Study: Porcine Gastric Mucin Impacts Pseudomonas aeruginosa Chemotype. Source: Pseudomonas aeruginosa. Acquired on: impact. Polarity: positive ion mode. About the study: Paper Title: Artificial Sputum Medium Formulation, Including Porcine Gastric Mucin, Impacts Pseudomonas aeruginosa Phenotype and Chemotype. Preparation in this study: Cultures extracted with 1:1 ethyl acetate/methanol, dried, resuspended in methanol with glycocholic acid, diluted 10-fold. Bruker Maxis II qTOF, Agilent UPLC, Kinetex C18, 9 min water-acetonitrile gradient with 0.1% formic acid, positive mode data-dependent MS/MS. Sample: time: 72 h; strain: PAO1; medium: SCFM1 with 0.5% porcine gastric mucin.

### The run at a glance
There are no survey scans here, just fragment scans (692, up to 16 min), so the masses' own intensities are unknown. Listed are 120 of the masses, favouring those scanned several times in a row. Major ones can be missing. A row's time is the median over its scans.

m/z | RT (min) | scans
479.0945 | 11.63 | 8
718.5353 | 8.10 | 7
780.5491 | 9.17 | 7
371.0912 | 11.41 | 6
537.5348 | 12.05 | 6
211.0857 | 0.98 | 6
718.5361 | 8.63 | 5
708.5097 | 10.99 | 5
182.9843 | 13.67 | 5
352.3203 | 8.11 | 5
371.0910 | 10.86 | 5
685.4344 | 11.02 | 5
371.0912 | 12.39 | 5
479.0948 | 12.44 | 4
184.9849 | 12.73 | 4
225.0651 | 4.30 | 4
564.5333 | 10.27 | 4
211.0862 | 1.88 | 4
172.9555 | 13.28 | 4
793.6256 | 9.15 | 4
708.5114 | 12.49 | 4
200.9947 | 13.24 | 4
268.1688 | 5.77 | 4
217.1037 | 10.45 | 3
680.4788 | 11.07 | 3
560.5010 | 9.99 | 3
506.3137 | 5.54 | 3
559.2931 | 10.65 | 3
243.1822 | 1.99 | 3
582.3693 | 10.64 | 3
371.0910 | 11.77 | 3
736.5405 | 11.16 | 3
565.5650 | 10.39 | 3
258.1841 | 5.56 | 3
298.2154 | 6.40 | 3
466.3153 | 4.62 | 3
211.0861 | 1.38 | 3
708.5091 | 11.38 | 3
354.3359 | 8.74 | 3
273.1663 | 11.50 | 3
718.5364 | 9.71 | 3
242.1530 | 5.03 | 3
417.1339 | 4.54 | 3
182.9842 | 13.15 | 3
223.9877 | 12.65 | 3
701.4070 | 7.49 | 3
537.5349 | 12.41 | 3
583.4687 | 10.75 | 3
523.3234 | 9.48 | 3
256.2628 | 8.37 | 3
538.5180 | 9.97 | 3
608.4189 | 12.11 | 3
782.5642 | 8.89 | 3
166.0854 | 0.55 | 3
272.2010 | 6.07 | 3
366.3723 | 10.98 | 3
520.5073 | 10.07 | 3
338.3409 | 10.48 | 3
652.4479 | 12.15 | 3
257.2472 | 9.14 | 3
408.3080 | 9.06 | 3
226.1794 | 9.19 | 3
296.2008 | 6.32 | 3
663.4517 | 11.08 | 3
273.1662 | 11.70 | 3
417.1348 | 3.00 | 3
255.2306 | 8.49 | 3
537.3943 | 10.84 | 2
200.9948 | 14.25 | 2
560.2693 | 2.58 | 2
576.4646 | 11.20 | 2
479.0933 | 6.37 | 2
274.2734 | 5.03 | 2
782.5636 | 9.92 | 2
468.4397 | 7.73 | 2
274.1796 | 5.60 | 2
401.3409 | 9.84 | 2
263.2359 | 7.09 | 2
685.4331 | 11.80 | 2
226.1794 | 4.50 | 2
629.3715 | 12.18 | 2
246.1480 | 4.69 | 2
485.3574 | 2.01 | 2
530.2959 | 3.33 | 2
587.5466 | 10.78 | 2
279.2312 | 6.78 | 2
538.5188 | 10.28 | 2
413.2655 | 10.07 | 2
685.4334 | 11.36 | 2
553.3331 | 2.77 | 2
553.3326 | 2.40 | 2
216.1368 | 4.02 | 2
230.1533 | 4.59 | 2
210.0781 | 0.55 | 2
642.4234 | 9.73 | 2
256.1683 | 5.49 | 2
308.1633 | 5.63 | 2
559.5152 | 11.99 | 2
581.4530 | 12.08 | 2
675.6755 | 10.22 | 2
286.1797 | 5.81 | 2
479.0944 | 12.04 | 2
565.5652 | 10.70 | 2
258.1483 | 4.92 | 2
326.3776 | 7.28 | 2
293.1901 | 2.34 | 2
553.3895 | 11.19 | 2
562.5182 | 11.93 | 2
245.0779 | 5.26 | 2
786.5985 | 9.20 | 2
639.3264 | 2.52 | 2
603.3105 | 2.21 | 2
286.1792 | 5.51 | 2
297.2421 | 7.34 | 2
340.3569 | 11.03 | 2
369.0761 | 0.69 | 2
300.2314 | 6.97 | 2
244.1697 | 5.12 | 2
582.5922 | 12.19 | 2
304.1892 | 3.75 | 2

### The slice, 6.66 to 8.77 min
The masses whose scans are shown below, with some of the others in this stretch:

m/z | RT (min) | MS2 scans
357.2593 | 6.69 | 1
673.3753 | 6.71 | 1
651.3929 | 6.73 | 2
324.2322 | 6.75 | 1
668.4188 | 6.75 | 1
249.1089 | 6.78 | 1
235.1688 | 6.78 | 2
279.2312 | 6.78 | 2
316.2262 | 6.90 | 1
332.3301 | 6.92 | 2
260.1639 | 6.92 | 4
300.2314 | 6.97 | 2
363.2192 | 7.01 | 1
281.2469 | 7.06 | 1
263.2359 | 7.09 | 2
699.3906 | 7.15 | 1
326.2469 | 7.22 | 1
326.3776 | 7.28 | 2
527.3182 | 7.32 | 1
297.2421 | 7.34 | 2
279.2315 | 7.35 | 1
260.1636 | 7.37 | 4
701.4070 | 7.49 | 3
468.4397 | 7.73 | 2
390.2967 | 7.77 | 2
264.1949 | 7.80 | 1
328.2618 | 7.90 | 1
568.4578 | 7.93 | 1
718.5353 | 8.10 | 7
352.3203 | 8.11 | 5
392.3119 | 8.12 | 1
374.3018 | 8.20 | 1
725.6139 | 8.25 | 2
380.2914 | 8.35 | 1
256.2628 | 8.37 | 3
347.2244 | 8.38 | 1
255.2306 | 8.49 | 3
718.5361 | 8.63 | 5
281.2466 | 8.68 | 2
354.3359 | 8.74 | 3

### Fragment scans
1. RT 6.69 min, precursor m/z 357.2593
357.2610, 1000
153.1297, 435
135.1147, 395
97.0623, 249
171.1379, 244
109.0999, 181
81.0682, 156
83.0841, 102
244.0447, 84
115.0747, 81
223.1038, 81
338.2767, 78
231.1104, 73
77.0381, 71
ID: Small ions: 77.0381 C6H5+. No confident formula. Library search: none.

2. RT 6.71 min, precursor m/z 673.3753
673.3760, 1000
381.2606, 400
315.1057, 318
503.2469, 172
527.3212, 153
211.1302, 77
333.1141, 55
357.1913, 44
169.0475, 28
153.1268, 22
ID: Tentatively Rha-Rha-C10-C10, CCCCCCCC(CC(=O)O)OC(=O)CC(CCCCCCC)OC1OC(C)C(O)C(O)C1OC1OC(C)C(O)C(O)C1O or a related isomer (C32H58O13, [M+Na]+). Likely class: Fatty Acyls.
Assigned peaks:
  153.1268: C10H17O+
  169.0475: C6H10NaO4+
  211.1302: C10H20NaO3+
  333.1141: C12H22NaO9+
  357.1913: C18H29O7+
  527.3212: C28H47O9+
  673.3760: C32H58NaO13+ precursor

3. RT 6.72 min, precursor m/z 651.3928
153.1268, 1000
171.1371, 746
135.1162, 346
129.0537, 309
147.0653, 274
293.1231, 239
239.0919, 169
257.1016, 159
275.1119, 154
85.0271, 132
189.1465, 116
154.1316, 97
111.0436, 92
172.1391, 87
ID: Appears at about the same time as scan 2, and the two masses fit one molecule, C32H58O13, as [M+Na]+ there and [M+H]+ here. That would make the ion C32H59O13+.
Assigned peaks:
  111.0436: C6H7O2+
  129.0537: C6H9O3+
  135.1162: C10H15+
  147.0653: C6H11O4+
  153.1268: C10H17O+
  171.1371: C10H19O2+
  239.0919: C12H15O5+
  257.1016: C12H17O6+
  275.1119: C12H19O7+
  293.1231: C12H21O8+

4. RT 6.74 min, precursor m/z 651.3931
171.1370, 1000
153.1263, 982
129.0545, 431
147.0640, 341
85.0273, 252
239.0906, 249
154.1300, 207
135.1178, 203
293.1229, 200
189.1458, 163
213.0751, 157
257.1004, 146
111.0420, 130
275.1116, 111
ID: Elutes with scan 2, and together they fit one molecule, C32H58O13, as [M+Na]+ there and [M+H]+ here. So this ion is probably C32H59O13+.
Assigned peaks:
  85.0273: C4H5O2+
  129.0545: C6H9O3+
  147.0640: C6H11O4+
  153.1263: C10H17O+
  171.1370: C10H19O2+
  213.0751: C10H13O5+
  239.0906: C12H15O5+
  257.1004: C12H17O6+
  275.1116: C12H19O7+
  293.1229: C12H21O8+
Possible structures for C32H58O13 [M+H]+ (probability):
  0.49 Rha-Rha-C10-C10, CCCCCCCC(CC(=O)O)OC(=O)CC(CCCCCCC)OC1OC(C)C(O)C(O)C1OC1OC(C)C(O)C(O)C1O
  0.08 CCCCCCCC(CC(=O)O)OC(=O)CC(CCCCCCC)OC1OC(C)C(O)C(OC2OC(C)C(O)C(O)C2O)C1O
  0.43 something else

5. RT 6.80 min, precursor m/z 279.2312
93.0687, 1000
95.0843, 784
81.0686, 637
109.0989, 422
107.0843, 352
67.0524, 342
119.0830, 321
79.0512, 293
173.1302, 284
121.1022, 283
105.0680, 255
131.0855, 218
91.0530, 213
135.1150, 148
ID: Ion formula C18H31O2+; adduct and structure open. A better scan would help confirm this.

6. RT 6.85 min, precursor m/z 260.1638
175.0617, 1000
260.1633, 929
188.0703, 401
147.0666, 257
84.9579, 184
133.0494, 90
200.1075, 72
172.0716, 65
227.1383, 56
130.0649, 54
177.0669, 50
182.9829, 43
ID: Tentative: 2-heptyl-3-hydroxy-4(1H)-Quinolone (C16H21NO2, [M+H]+), CCCCCCCc1[nH]c2ccccc2c(=O)c1O, or a close isomer.
Assigned peaks:
  130.0649: C9H8N+
  147.0666: C9H9NO+•
  175.0617: C10H9NO2+•
  188.0703: C11H10NO2+ (loss of C5H12)
  260.1633: C16H22NO2+ precursor

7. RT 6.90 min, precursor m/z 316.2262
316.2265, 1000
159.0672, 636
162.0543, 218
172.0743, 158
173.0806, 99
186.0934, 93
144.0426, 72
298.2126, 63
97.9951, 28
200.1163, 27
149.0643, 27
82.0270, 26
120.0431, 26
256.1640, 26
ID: Ion formula C20H30NO2+; adduct and structure open. This ion alone may not settle the call.
Assigned peaks:
  120.0431: C7H6NO+
  159.0672: C10H9NO+•
  162.0543: C9H8NO2+
  172.0743: C11H10NO+
  316.2265: C20H30NO2+ precursor

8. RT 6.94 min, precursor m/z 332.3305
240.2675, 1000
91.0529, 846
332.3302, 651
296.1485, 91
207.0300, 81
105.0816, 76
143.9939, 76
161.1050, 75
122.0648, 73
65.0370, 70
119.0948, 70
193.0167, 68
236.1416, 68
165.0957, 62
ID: [M]+ of C23H42N: Benzyl-dimethyl-tetradecylammonium, CCCCCCCCCCCCCC[N+](C)(C)Cc1ccccc1, or an isomer much like it. Likely class: Benzene and substituted derivatives.
Assigned peaks:
  240.2675: C16H34N+ (loss of C7H8)
  332.3302: C23H42N+ precursor
Possible structures for C23H42N [M]+ (probability):
  0.34 Benzyl-dimethyl-tetradecylammonium, CCCCCCCCCCCCCC[N+](C)(C)Cc1ccccc1
  0.04 benzyl-ethyl-methyl-tridecylazanium, CCCCCCCCCCCCC[N+](C)(CC)Cc1ccccc1
  0.62 something else

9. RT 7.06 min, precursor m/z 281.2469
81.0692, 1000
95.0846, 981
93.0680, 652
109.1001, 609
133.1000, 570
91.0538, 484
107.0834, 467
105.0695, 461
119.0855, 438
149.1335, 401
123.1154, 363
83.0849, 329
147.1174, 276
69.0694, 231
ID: Ion formula C18H33O2+; adduct and structure open. Likely class: Fatty Acyls.
Assigned peaks:
  69.0694: C5H9+
  81.0692: C6H9+
  83.0849: C6H11+
  91.0538: C7H7+
  95.0846: C7H11+
  105.0695: C8H9+
  109.1001: C8H13+
  119.0855: C9H11+
  133.1000: C10H13+
  147.1174: C11H15+

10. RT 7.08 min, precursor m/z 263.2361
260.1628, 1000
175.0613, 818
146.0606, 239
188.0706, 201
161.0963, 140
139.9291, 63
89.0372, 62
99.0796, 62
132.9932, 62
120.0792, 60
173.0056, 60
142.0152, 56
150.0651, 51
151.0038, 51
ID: Ion formula C18H31O+; adduct and structure open. This ion alone may not settle the call. Some main peaks are unassigned, so the spectrum may be mixed.

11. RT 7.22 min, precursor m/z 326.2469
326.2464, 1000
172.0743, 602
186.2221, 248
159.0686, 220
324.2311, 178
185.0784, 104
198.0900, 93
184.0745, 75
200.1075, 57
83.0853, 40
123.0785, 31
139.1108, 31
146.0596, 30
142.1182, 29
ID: Ion C22H32NO+, likely [M+H]+ of C22H31NO; structure open. Likely class: Quinolines and derivatives.
Assigned peaks:
  83.0853: C6H11+
  139.1108: C9H15O+
  146.0596: C9H8NO+
  172.0743: C11H10NO+
  198.0900: C13H12NO+
  200.1075: C13H14NO+
  326.2464: C22H32NO+ precursor

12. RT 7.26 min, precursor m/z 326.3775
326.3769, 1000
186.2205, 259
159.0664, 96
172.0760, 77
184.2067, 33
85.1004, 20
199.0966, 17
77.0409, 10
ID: [M]+ of C22H48N: Didecyl-dimethylammonium, CCCCCCCCCC[N+](C)(C)CCCCCCCCCC, or an isomer much like it. Likely class: Organonitrogen compounds.
Assigned peaks:
  85.1004: C6H13+
  186.2205: C12H28N+
  326.3769: C22H48N+ precursor

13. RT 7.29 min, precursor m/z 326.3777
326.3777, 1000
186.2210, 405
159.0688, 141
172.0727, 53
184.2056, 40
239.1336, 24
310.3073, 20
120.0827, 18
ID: [M]+ of C22H48N; probably Didecyl-dimethylammonium, CCCCCCCCCC[N+](C)(C)CCCCCCCCCC or a near isomer. Likely class: Organonitrogen compounds.
Assigned peaks:
  184.2056: C12H26N+
  186.2210: C12H28N+
  326.3777: C22H48N+ precursor
Possible structures for C22H48N [M]+ (probability):
  0.34 Didecyl-dimethylammonium, CCCCCCCCCC[N+](C)(C)CCCCCCCCCC
  0.66 something else

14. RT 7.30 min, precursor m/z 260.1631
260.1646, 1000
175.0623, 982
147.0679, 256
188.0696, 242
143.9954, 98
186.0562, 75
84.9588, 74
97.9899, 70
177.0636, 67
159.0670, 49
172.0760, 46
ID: [M+H]+ of C16H21NO2; best candidate, uncertain: 2-heptyl-3-hydroxy-4(1H)-Quinolone, CCCCCCCc1nc2ccccc2c(O)c1O. Likely class: Quinolines and derivatives.
Assigned peaks:
  147.0679: C9H9NO+•
  172.0760: C11H10NO+ (loss of C5H12O)
  175.0623: C10H9NO2+•
  188.0696: C11H10NO2+ (loss of C5H12)
  260.1646: C16H22NO2+ precursor
Possible structures for C16H21NO2 [M+H]+ (probability):
  0.62 2-heptyl-3-hydroxy-4(1H)-Quinolone, CCCCCCCc1nc2ccccc2c(O)c1O
  0.05 2-heptan-2-yl-3-hydroxy-1H-quinolin-4-one, CCCCCC(C)c1[nH]c2ccccc2c(=O)c1O
  0.33 something else

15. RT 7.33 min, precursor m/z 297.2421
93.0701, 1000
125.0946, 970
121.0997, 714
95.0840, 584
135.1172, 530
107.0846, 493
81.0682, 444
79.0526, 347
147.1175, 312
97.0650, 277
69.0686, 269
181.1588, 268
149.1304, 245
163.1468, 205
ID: Ion formula C18H33O3+; adduct and structure open. A better scan would help confirm this.

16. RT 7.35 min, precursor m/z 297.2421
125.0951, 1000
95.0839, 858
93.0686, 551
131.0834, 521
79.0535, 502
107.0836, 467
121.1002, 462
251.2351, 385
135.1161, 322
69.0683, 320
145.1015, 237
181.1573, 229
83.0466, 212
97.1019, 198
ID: Ion formula C18H33O3+; adduct and structure open.
Assigned peaks:
  79.0535: C6H7+
  121.1002: C9H13+
  125.0951: C8H13O+
  135.1161: C10H15+
  145.1015: C11H13+
  181.1573: C12H21O+
  251.2351: C17H31O+ (loss of CH2O2)

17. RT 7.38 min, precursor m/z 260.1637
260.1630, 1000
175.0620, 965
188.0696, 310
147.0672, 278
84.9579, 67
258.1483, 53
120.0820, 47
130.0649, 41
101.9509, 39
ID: [M+H]+ of C16H21NO2; best candidate, uncertain: 2-heptyl-3-hydroxy-4(1H)-Quinolone, CCCCCCCc1nc2ccccc2c(O)c1O. Likely class: Quinolines and derivatives.
Assigned peaks:
  130.0649: C9H8N+
  147.0672: C9H9NO+•
  175.0620: C10H9NO2+•
  188.0696: C11H10NO2+ (loss of C5H12)
  260.1630: C16H22NO2+ precursor
Possible structures for C16H21NO2 [M+H]+ (probability):
  0.63 2-heptyl-3-hydroxy-4(1H)-Quinolone, CCCCCCCc1nc2ccccc2c(O)c1O
  0.05 2-heptan-2-yl-3-hydroxy-1H-quinolin-4-one, CCCCCC(C)c1[nH]c2ccccc2c(=O)c1O
  0.32 something else

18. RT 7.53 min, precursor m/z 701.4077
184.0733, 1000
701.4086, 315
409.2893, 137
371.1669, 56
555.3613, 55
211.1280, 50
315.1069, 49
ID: Tentative formulas, best first: C42H55F2N4OS+, score 0.25. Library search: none.

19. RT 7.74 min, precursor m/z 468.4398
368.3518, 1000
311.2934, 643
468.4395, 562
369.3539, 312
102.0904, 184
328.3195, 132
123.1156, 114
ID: Tentatively CCCCCCCCCCCCCCCCCC(=O)OCCN1C(C)(C)CC(O)CC1(C)C or a related isomer (C29H57NO3, [M+H]+). Likely class: Fatty Acyls.
Assigned peaks:
  102.0904: C5H12NO+
  123.1156: C9H15+
  311.2934: C20H39O2+
  328.3195: C20H42NO2+
  368.3518: C23H46NO2+
  468.4395: C29H58NO3+ precursor

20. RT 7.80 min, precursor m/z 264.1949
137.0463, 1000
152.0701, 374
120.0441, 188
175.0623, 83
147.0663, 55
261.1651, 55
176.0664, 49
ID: Ion C16H26NO2+, likely [M+H]+ of C16H25NO2; structure open. Likely class: Benzene and substituted derivatives.
Assigned peaks:
  120.0441: C7H6NO+
  137.0463: C7H7NO2+•
  152.0701: C8H10NO2+

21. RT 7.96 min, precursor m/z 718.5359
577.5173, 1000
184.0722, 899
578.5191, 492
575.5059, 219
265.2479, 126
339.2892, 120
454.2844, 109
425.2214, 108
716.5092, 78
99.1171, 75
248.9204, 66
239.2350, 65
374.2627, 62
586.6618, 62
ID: Ion formula C39H77NO8P+; adduct and structure open. Likely class: Glycerophospholipids.
Assigned peaks:
  99.1171: C7H15+
  184.0722: C5H15NO4P+
  239.2350: C16H31O+
  339.2892: C21H39O3+
  577.5173: C37H69O4+

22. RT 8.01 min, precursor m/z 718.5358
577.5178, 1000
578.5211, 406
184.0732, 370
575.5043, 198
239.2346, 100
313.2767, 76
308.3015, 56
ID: Ion formula C39H77NO8P+; adduct and structure open. Likely class: Glycerophospholipids.
Assigned peaks:
  184.0732: C5H15NO4P+
  575.5043: C37H67O4+
  577.5178: C37H69O4+

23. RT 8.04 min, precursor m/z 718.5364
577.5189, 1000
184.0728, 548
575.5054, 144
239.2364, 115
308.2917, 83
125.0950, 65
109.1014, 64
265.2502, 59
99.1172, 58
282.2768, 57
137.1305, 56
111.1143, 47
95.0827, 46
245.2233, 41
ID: Ion formula C39H77NO8P+; adduct and structure open.
Assigned peaks:
  99.1172: C7H15+
  109.1014: C8H13+
  125.0950: C8H13O+
  184.0728: C5H15NO4P+
  239.2364: C16H31O+
  282.2768: C18H36NO+
  577.5189: C37H69O4+

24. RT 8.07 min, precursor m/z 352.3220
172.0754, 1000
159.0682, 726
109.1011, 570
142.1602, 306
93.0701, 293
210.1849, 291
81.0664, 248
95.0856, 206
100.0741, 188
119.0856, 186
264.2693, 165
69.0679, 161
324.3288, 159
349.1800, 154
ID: Ion formula C22H42NO2+; adduct and structure open. A better scan would help confirm this.

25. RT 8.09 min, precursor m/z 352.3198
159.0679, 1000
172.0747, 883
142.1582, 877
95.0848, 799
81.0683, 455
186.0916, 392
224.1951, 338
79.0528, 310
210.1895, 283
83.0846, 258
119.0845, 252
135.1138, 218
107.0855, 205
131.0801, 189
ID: Ion formula C22H42NO2+; adduct and structure open. A better scan would help confirm this.

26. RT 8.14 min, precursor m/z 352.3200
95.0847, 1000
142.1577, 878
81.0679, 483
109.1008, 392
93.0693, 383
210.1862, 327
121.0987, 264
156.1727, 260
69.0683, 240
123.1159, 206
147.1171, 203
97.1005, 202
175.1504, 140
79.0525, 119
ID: Best ion formula, uncertain: C22H42NO2+.
Assigned peaks:
  93.0693: C7H9+
  95.0847: C7H11+
  97.1005: C7H13+
  109.1008: C8H13+
  123.1159: C9H15+
  147.1171: C11H15+

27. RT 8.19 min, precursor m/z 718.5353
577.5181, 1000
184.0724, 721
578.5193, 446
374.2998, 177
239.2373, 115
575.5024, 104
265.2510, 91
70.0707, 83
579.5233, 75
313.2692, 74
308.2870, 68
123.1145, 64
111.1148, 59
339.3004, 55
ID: Ion formula C39H77NO8P+; adduct and structure open. Likely class: Glycerophospholipids.
Assigned peaks:
  184.0724: C5H15NO4P+
  239.2373: C16H31O+
  265.2510: C18H33O+
  575.5024: C37H67O4+
  577.5181: C37H69O4+

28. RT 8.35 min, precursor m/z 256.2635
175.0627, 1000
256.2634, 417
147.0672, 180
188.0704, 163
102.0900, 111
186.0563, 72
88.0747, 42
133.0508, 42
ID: Ion formula C16H34NO+; adduct and structure open. A better scan would help confirm this. Some main peaks are unassigned, so the spectrum may be mixed.

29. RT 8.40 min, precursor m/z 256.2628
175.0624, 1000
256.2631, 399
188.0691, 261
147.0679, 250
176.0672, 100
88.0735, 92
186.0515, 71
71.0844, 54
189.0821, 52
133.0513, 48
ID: Ion formula C16H34NO+; adduct and structure open. A better scan would help confirm this. Some main peaks are unassigned, so the spectrum may be mixed.

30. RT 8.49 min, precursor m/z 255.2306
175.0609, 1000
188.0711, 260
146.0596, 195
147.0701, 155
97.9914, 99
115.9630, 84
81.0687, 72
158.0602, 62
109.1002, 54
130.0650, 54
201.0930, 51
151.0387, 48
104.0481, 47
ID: Best ion formula, uncertain: C16H31O2+. A better scan would help confirm this. Some main peaks are unassigned, so the spectrum may be mixed.

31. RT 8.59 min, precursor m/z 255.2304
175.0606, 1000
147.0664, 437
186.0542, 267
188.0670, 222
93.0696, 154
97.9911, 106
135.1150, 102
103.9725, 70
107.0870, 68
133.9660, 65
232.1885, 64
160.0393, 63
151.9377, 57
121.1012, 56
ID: Best ion formula, uncertain: C16H31O2+. A better scan would help confirm this. Some main peaks are unassigned, so the spectrum may be mixed.

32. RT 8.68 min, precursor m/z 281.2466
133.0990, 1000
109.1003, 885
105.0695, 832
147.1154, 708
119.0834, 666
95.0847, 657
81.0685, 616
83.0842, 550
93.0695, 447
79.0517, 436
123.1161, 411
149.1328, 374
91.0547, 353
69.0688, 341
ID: Ion formula C18H33O2+; adduct and structure open. A better scan would help confirm this.
Assigned peaks:
  69.0688: C5H9+
  91.0547: C7H7+
  93.0695: C7H9+
  95.0847: C7H11+
  105.0695: C8H9+
  109.1003: C8H13+
  123.1161: C9H15+
  147.1154: C11H15+
  149.1328: C11H17+

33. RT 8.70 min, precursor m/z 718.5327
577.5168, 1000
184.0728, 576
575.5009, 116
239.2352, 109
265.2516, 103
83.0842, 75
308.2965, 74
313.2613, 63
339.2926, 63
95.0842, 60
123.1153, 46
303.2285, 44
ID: Ion formula C39H77NO8P+; adduct and structure open. Likely class: Glycerophospholipids.
Assigned peaks:
  184.0728: C5H15NO4P+
  239.2352: C16H31O+
  265.2516: C18H33O+
  575.5009: C37H67O4+
  577.5168: C37H69O4+

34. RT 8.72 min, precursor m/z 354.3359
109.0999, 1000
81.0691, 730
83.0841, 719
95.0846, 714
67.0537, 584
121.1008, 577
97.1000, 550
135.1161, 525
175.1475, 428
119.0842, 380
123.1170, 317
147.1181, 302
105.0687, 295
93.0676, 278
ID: Best ion formula, uncertain: C22H44NO2+.
Assigned peaks:
  67.0537: C5H7+
  81.0691: C6H9+
  95.0846: C7H11+
  97.1000: C7H13+
  105.0687: C8H9+
  119.0842: C9H11+
  121.1008: C9H13+
  123.1170: C9H15+
  135.1161: C10H15+
  175.1475: C13H19+

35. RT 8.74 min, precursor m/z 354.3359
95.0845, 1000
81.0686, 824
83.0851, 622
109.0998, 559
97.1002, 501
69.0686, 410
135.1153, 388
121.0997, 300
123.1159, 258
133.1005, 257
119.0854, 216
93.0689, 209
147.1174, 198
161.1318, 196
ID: Ion C22H44NO2+, likely [M+H]+ of C22H43NO2; structure open.
Assigned peaks:
  83.0851: C6H11+
  93.0689: C7H9+
  95.0845: C7H11+
  97.1002: C7H13+
  119.0854: C9H11+
  123.1159: C9H15+
  133.1005: C10H13+
  147.1174: C11H15+
  161.1318: C12H17+

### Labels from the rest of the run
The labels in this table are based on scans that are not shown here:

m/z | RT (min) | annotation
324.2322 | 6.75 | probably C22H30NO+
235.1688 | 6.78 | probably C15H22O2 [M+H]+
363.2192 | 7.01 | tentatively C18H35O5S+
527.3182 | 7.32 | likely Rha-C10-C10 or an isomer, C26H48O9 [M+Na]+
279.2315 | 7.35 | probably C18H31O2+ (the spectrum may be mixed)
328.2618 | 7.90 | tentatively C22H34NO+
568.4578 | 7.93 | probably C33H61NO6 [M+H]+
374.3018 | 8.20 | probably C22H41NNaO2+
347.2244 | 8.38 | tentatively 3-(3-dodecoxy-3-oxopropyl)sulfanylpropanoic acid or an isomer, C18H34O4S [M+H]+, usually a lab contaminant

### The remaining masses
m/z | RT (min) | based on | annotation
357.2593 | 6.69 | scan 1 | not assigned
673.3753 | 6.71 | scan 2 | tentatively Rha-Rha-C10-C10 or an isomer, C32H58O13 [M+Na]+
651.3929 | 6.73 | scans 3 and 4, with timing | probably [M+H]+ of the molecule that gives 673.3753 (tentatively Rha-Rha-C10-C10 or an isomer)
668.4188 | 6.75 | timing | probably [M+NH4]+ of the molecule that gives 673.3753 (tentatively Rha-Rha-C10-C10 or an isomer)
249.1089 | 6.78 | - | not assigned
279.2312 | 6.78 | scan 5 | probably C18H31O2+
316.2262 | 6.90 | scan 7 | probably C20H30NO2+
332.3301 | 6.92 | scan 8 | Benzyl-dimethyl-tetradecylammonium or an isomer, C23H42N [M]+, usually a lab contaminant
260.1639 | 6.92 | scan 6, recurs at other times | tentatively 2-heptyl-3-hydroxy-4(1H)-Quinolone or an isomer, C16H21NO2 [M+H]+ (perhaps background, or a peak's tail)
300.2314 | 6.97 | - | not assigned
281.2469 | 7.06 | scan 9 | C18H33O2+
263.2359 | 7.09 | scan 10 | probably C18H31O+ (the spectrum may be mixed)
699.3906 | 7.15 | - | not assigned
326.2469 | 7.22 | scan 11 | probably C22H31NO [M+H]+
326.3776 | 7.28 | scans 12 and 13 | Didecyl-dimethylammonium or an isomer, C22H48N [M]+, usually a lab contaminant
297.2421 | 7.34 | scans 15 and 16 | probably C18H33O3+
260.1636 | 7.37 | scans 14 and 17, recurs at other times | tentatively 2-heptyl-3-hydroxy-4(1H)-Quinolone, C16H21NO2 [M+H]+ (perhaps background, or a peak's tail)
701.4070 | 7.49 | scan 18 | not assigned
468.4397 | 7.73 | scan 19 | tentatively CCCCCCCCCCCCCCCCCC(=O)OCCN1C(C)(C)CC(O)CC1(C)C or an isomer, C29H57NO3 [M+H]+, usually a lab contaminant
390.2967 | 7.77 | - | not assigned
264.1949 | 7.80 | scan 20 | probably C16H25NO2 [M+H]+
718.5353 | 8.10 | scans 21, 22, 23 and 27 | C39H77NO8P+
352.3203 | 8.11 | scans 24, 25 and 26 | probably C22H42NO2+
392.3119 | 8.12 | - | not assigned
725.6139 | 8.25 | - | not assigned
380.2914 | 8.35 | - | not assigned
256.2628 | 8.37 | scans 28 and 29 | probably C16H34NO+ (the spectrum may be mixed)
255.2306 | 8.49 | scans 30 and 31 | tentatively C16H31O2+ (the spectrum may be mixed)
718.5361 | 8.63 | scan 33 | C39H77NO8P+
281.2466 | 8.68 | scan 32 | probably C18H33O2+
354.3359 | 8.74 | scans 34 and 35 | probably C22H43NO2 [M+H]+

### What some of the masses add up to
- At 6.71 min, 3 masses probably come from one molecule, tentatively Rha-Rha-C10-C10 or an isomer (C32H58O13): 673.3753 [M+Na]+, 651.3929 [M+H]+ and 668.4188 [M+NH4]+.